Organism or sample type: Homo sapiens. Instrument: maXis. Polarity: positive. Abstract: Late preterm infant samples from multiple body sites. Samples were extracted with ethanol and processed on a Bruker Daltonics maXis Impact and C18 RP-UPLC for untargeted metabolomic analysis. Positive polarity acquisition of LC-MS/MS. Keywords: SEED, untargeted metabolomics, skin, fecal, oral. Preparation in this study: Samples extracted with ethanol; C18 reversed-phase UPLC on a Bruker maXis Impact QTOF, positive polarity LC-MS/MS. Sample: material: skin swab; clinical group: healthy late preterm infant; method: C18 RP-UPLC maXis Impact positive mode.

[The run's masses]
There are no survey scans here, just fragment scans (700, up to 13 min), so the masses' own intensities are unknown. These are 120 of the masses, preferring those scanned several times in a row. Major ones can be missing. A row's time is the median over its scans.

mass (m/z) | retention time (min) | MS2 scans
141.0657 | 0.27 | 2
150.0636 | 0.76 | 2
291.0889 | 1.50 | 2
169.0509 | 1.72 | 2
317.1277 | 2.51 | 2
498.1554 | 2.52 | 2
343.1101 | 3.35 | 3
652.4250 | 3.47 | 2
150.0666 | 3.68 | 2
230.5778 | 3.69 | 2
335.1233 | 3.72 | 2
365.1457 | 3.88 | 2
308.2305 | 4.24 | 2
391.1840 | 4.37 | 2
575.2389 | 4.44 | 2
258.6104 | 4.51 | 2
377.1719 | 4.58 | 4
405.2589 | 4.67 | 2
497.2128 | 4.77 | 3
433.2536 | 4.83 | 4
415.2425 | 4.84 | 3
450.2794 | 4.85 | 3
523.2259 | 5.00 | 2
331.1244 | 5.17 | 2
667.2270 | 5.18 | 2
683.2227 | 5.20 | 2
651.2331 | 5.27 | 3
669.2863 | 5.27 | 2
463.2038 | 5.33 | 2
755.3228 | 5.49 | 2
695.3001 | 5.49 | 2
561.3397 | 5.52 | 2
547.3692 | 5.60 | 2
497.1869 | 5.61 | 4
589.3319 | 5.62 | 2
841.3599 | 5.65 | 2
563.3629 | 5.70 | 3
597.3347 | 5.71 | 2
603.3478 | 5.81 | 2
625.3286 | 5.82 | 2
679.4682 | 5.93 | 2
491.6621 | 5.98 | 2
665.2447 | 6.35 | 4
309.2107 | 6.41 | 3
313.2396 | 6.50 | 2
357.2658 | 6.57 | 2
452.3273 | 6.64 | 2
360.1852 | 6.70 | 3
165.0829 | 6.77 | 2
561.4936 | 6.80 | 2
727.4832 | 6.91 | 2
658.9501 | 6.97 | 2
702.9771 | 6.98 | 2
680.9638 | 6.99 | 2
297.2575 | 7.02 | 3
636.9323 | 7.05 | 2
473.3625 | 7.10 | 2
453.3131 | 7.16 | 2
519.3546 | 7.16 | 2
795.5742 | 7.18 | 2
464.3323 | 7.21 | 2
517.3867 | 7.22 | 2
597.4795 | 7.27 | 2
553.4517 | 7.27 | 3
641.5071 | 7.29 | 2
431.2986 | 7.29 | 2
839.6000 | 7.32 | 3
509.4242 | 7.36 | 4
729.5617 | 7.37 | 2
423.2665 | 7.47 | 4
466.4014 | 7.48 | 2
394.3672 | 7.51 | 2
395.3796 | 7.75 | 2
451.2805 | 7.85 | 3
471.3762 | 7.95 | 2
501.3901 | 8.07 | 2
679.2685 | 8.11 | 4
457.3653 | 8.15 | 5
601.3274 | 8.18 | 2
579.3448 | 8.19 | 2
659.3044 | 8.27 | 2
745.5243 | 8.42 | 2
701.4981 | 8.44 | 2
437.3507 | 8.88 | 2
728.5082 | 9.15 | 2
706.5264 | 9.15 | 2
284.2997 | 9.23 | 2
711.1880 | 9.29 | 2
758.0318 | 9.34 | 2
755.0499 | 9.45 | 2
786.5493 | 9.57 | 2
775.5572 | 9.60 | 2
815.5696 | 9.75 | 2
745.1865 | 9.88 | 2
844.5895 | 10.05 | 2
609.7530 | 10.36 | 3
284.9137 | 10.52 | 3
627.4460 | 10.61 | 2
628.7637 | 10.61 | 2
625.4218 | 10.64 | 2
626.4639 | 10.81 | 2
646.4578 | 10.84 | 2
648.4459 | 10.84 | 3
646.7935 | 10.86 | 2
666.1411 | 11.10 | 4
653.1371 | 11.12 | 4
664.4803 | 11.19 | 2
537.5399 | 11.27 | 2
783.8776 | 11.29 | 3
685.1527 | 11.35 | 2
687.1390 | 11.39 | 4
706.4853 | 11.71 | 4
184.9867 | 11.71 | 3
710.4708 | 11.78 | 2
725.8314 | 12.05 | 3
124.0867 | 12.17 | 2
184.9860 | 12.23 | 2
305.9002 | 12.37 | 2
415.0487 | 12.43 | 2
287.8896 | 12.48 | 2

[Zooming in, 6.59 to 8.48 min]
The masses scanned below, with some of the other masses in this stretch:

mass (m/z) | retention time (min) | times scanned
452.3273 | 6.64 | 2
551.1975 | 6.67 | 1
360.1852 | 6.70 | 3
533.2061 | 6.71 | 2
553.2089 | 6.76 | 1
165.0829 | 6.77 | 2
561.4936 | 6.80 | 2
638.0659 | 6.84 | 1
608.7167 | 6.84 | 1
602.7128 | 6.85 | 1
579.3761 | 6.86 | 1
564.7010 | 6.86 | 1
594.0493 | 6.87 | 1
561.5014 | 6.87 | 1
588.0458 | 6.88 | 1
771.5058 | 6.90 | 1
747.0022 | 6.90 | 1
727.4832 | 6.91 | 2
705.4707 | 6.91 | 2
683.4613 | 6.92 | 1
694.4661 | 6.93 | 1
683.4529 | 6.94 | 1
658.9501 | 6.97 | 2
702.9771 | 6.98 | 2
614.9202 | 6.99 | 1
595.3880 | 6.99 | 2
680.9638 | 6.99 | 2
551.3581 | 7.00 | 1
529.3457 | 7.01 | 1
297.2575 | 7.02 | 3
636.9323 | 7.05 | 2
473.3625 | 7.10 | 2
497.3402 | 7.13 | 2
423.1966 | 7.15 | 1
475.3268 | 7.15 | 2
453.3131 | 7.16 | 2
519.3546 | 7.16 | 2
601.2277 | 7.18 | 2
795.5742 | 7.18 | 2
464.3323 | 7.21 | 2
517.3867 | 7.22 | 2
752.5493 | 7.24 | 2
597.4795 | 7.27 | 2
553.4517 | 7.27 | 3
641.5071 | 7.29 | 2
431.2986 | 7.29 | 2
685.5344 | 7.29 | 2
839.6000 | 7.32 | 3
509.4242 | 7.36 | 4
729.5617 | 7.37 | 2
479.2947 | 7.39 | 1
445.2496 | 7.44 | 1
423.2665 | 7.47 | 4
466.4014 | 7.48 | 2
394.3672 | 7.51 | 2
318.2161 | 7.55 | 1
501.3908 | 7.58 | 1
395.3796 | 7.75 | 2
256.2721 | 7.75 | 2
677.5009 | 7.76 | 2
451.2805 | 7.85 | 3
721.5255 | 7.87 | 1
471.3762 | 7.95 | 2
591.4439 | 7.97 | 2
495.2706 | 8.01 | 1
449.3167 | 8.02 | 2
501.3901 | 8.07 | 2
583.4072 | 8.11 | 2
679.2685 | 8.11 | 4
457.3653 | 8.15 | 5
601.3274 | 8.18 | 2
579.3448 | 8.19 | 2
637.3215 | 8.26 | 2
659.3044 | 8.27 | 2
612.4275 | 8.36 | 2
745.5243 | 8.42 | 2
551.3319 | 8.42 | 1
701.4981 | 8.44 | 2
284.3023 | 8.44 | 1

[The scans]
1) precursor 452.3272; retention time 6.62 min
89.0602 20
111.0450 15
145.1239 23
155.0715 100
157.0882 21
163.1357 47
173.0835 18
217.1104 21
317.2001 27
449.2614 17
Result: Best ion formula, uncertain: C22H46NO8+. This scan alone may not settle the call. Confidence 0.87.
Fragment ions: 89.0602 C4H9O2+ | 111.0450 C6H7O2+ | 145.1239 C8H17O2+ | 155.0715 C8H11O3+

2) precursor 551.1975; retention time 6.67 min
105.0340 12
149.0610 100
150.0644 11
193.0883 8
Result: Best ion formula, uncertain: C30H31O10+. This scan alone may not settle the call. Confidence 0.63.
Fragment ions: 105.0340 C7H5O+ | 149.0610 C9H9O2+ | 193.0883 C11H13O3+
Chance of each structure for C30H30O10 [M+H]+: O=C(OCCOCCOC(=O)c1ccccc1C(=O)OCCOCCOC(=O)c1ccccc1)c1ccccc1 (in silico) (0.10) | not listed (0.90)

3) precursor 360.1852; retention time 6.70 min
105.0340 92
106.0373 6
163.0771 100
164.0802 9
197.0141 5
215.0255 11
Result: Tentatively Di(propylene glycol) dibenzoate, CC(COCC(C)OC(=O)c1ccccc1)OC(=O)c1ccccc1 (C20H22O5, [M+NH4]+). Confidence 0.62. Likely class: Benzene and substituted derivatives.
Fragment ions: 105.0340 C7H5O+ | 163.0771 C10H11O2+
Chance of each structure for C20H22O5 [M+NH4]+: Di(propylene glycol) dibenzoate, CC(COCC(C)OC(=O)c1ccccc1)OC(=O)c1ccccc1 (0.62) | 2-(2-benzoyloxypropoxy)propyl benzoate, CC(COC(=O)c1ccccc1)OCC(C)OC(=O)c1ccccc1 (0.14) | 2-(1-benzoyloxypropan-2-yloxy)propyl benzoate, CC(COC(=O)c1ccccc1)OC(C)COC(=O)c1ccccc1 (0.06) | 3-(3-benzoyloxypropoxy)propyl benzoate, O=C(OCCCOCCCOC(=O)c1ccccc1)c1ccccc1 (0.04) | not listed (0.14)

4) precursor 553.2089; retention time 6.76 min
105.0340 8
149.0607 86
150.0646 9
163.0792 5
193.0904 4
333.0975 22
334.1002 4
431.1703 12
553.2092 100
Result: Ion C28H34NaO10+, likely [M+Na]+ of C28H34O10; structure open. Confidence 0.76.
Fragment ions: 105.0340 C7H5O+ | 149.0607 C9H9O2+ | 553.2092 C28H34NaO10+ (precursor)

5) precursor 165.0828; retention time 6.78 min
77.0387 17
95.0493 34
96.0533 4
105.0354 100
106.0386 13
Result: Best ion formula, uncertain: C10H11O2+. The selected precursor is its M+2 isotope peak. Confidence 0.85.

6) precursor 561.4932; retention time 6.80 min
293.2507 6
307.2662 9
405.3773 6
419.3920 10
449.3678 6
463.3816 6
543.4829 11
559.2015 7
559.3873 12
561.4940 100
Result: Ion formula C36H65O4+; adduct and structure open. Confidence 1.00. Likely class: Fatty Acyls.
Fragment ions: 293.2507 C19H33O2+ | 307.2662 C20H35O2+ | 405.3773 C27H49O2+ | 419.3920 C28H51O2+ | 449.3678 C28H49O4+ | 463.3816 C29H51O4+ (loss of C7H14) | 543.4829 C36H63O3+ (loss of H2O) | 561.4940 C36H65O4+ (precursor)

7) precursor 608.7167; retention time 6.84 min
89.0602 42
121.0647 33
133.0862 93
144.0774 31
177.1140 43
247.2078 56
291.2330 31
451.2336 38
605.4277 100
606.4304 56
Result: Small ions: 89.0602 C4H9O2+. Commonly read as 89.0602 (polyethylene glycol unit), though other structures fit.

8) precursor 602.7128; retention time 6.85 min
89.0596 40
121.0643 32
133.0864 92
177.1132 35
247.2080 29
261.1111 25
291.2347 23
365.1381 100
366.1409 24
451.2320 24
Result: Small ions: 89.0596 C4H9O2+. Commonly read as 89.0596 (polyethylene glycol unit), though other structures fit.

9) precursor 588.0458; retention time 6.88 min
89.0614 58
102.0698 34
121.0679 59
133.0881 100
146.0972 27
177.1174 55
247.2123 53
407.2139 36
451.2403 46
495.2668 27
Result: Small ions: 89.0614 C4H9O2+. Commonly read as 89.0614 (polyethylene glycol unit), though other structures fit.

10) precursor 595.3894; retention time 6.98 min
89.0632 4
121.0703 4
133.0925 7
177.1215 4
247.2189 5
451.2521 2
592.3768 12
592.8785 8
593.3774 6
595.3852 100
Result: Best ion formula, uncertain: C31H56NaO9+. This scan alone may not settle the call.

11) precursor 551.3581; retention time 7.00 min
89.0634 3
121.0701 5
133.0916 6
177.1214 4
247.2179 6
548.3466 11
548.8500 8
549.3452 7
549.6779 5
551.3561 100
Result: Best ion formula, uncertain: C29H52NaO8+. This ion alone may not settle the call.

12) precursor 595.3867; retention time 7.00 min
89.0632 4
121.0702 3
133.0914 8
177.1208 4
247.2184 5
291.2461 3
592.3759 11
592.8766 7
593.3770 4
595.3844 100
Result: Best ion formula, uncertain: C31H56NaO9+. This scan alone may not settle the call.

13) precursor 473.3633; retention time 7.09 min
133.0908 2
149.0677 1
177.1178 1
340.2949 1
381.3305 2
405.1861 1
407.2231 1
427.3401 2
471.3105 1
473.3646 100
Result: Best ion formula, uncertain: C30H49O4+. This scan alone may not settle the call.

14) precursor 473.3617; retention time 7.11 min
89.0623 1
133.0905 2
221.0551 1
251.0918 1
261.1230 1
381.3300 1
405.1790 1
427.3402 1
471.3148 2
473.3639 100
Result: Best ion formula, uncertain: C30H49O4+. This scan alone may not settle the call.

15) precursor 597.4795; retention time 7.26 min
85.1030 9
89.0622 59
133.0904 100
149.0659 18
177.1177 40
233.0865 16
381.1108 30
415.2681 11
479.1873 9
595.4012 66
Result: Small ions: 85.1030 C6H13+.

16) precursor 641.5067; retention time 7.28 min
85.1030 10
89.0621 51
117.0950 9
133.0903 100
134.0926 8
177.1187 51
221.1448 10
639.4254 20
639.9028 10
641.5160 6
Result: Small ions: 85.1030 C6H13+.

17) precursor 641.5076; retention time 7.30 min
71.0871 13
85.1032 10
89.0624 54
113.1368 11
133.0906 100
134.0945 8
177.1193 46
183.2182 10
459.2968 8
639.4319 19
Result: Small ions: 85.1032 C6H13+, 71.0871 C5H11+.

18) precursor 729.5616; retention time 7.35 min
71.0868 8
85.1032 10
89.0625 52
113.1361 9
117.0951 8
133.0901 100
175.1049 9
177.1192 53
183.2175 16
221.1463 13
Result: Small ions: 85.1032 C6H13+, 71.0868 C5H11+.

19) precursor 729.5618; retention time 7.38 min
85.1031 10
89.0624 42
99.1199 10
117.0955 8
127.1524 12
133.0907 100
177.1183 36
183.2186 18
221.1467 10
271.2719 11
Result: Small ions: 85.1031 C6H13+.

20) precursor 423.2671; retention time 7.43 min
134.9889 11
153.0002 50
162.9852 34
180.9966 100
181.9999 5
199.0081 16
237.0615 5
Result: Ranked ion formulas (unconfirmed): C23H39N2O3S+ 0.13.

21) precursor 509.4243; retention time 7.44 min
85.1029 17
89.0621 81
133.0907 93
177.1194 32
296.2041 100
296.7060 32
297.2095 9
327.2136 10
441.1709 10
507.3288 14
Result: Small ions: 85.1029 C6H13+.

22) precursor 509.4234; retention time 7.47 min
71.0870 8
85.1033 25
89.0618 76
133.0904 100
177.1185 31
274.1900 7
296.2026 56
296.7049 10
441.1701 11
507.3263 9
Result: Small ions: 89.0618 C4H9O2+, 71.0870 C5H11+. Commonly read as 89.0618 (polyethylene glycol unit), though other structures fit.

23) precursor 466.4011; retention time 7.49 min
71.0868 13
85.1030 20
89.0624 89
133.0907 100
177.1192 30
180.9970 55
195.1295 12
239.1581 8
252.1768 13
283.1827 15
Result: Small ions: 85.1030 C6H13+, 71.0868 C5H11+.

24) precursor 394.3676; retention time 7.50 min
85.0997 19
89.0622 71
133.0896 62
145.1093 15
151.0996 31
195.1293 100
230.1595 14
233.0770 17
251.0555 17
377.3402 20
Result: Precursor loses NH3 to 377.3402. Small ions: 85.0997 C6H13+.

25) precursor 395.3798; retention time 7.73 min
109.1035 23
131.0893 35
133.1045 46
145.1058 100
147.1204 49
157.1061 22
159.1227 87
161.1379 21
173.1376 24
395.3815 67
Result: Unknown.

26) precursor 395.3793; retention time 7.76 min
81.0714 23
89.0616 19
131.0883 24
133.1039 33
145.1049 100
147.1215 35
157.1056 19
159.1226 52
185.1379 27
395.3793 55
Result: Small ions: 89.0616 C4H9O2+, 81.0714 C6H9+. Commonly read as 89.0616 (polyethylene glycol unit), though other structures fit.

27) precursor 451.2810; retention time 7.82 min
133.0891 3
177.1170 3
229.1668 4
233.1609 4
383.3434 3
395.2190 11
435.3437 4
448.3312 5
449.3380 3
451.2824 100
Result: Ion formula C27H40NaO4+; adduct and structure open. This ion alone may not settle the call.

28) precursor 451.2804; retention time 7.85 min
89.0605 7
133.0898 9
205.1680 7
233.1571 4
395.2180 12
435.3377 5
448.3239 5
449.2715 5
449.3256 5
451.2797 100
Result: Best ion formula, uncertain: C27H40NaO4+. This ion alone may not settle the call.

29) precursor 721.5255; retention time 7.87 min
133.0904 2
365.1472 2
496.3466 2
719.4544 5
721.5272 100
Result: Ion formula C40H74NaO9+; adduct and structure open. This ion alone may not settle the call.

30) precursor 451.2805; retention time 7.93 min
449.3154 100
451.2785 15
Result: Best ion formula, uncertain: C27H40NaO4+. This ion alone may not settle the call. Much of the strong signal is not assigned to this ion.

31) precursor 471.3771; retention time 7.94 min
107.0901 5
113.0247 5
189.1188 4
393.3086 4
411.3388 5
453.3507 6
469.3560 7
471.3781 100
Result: Best ion formula, uncertain: C29H52NaO3+. This ion alone may not settle the call.

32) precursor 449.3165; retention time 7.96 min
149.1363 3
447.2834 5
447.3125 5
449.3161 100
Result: Best ion formula, uncertain: C29H46KO+. This ion alone may not settle the call.

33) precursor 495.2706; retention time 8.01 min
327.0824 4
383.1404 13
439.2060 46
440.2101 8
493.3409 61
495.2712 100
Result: Best ion formula, uncertain: C30H40O4P+. This scan alone may not settle the call.

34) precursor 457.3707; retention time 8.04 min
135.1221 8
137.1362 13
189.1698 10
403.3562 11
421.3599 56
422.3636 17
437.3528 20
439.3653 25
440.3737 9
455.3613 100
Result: No confident match or formula.

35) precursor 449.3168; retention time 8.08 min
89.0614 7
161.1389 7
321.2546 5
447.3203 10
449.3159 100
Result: Best ion formula, uncertain: C29H46KO+. This ion alone may not settle the call.

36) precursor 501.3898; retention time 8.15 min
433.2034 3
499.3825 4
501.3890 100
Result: Best ion formula, uncertain: C30H54NaO4+. This ion alone may not settle the call.

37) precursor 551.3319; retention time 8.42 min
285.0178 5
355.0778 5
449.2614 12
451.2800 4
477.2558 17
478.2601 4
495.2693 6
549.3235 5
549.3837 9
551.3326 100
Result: Ion C33H44FN2O4+, likely [M+H]+ of C33H43FN2O4; structure open. This scan alone may not settle the call. Confidence 0.71.
Fragment ions: 477.2558 C29H34FN2O3+ (loss of C4H10O) | 495.2693 C29H36FN2O4+ (loss of C4H8) | 551.3326 C33H44FN2O4+ (precursor)
Chance of each structure for C33H43FN2O4 [M+H]+: Cc1nc2c(cc(C3CCC(C)(C)CC3)n2C)c(-c2cc(F)c3c(c2C)CCCO3)c1C(OC(C)(C)C)C(=O)O (0.27) | not listed (0.73)

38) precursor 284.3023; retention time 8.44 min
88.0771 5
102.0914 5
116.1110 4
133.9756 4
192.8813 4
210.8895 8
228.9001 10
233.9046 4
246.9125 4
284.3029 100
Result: Reads as inorganic or metal-containing ion. Confidence 0.80.

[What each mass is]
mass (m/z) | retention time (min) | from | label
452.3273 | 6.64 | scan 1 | tentatively C22H46NO8+
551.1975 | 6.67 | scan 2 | tentatively C30H31O10+
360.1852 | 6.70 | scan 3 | tentatively Di(propylene glycol) dibenzoate, C20H22O5 [M+NH4]+, usually a lab contaminant
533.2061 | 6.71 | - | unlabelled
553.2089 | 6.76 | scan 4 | probably C28H34O10 [M+Na]+
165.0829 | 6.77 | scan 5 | perhaps an isotope peak of C10H11O2+
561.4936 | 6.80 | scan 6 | C36H65O4+
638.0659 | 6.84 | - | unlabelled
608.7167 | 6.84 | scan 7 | unlabelled
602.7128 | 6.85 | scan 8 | unlabelled
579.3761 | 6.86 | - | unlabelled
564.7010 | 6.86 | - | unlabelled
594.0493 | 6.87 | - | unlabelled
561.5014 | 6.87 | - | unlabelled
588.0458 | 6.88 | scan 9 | unlabelled
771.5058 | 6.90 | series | probably an ethoxylated polymer, in a series with steps of C2H4O
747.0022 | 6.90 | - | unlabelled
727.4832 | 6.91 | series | probably an ethoxylated polymer, in a series with steps of C2H4O
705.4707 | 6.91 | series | probably an ethoxylated polymer, in a series with steps of C2H4O
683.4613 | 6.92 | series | probably an ethoxylated polymer, in a series with steps of C2H4O
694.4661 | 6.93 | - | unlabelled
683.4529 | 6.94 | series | probably an ethoxylated polymer, in a series with steps of C2H4O
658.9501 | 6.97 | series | probably an ethoxylated polymer, in a series with steps of C2H4O
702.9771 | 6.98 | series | probably an ethoxylated polymer, in a series with steps of C2H4O
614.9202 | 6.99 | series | probably an ethoxylated polymer, in a series with steps of C2H4O
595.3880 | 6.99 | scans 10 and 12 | tentatively C31H56NaO9+
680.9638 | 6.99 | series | probably an ethoxylated polymer, in a series with steps of C2H4O
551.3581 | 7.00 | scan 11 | tentatively C29H52NaO8+
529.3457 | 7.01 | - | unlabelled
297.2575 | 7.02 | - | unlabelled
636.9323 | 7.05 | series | probably an ethoxylated polymer, in a series with steps of C2H4O
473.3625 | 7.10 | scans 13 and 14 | tentatively C30H49O4+
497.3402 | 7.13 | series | probably an ethoxylated polymer, in a series with steps of C2H4O
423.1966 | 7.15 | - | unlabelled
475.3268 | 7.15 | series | probably an ethoxylated polymer, in a series with steps of C2H4O
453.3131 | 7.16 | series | probably an ethoxylated polymer, in a series with steps of C2H4O
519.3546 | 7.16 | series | probably an ethoxylated polymer, in a series with steps of C2H4O
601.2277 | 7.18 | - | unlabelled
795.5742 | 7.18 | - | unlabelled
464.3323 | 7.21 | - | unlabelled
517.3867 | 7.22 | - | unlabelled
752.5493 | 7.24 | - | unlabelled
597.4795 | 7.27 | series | probably an ethoxylated polymer, in a series with steps of C2H4O
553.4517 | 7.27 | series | probably an ethoxylated polymer, in a series with steps of C2H4O
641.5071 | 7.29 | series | probably an ethoxylated polymer, in a series with steps of C2H4O
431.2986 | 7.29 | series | probably an ethoxylated polymer, in a series with steps of C2H4O
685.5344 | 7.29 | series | probably an ethoxylated polymer, in a series with steps of C2H4O
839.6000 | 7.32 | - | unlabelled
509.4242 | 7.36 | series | probably an ethoxylated polymer, in a series with steps of C2H4O
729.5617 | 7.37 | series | probably an ethoxylated polymer, in a series with steps of C2H4O
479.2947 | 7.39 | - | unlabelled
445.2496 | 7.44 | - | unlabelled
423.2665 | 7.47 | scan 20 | unlabelled
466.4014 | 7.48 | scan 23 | unlabelled
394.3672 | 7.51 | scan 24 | unlabelled
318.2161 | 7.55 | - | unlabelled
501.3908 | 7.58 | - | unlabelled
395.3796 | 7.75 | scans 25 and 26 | unlabelled
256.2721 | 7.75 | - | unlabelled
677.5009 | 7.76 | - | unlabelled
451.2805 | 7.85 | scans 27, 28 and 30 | probably C27H40NaO4+
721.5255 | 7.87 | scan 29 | probably C40H74NaO9+
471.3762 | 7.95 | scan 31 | tentatively C29H52NaO3+
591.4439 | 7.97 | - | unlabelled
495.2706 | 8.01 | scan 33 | tentatively C30H40O4P+
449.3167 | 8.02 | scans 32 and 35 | tentatively C29H46KO+
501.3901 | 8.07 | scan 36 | tentatively C30H54NaO4+
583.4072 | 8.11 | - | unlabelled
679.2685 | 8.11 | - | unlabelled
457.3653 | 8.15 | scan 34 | unlabelled
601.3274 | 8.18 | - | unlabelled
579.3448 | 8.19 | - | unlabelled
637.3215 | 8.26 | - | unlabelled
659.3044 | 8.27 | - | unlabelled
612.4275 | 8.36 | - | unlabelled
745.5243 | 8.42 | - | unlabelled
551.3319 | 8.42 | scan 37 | probably C33H43FN2O4 [M+H]+
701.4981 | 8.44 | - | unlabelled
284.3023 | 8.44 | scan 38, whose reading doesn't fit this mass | unlabelled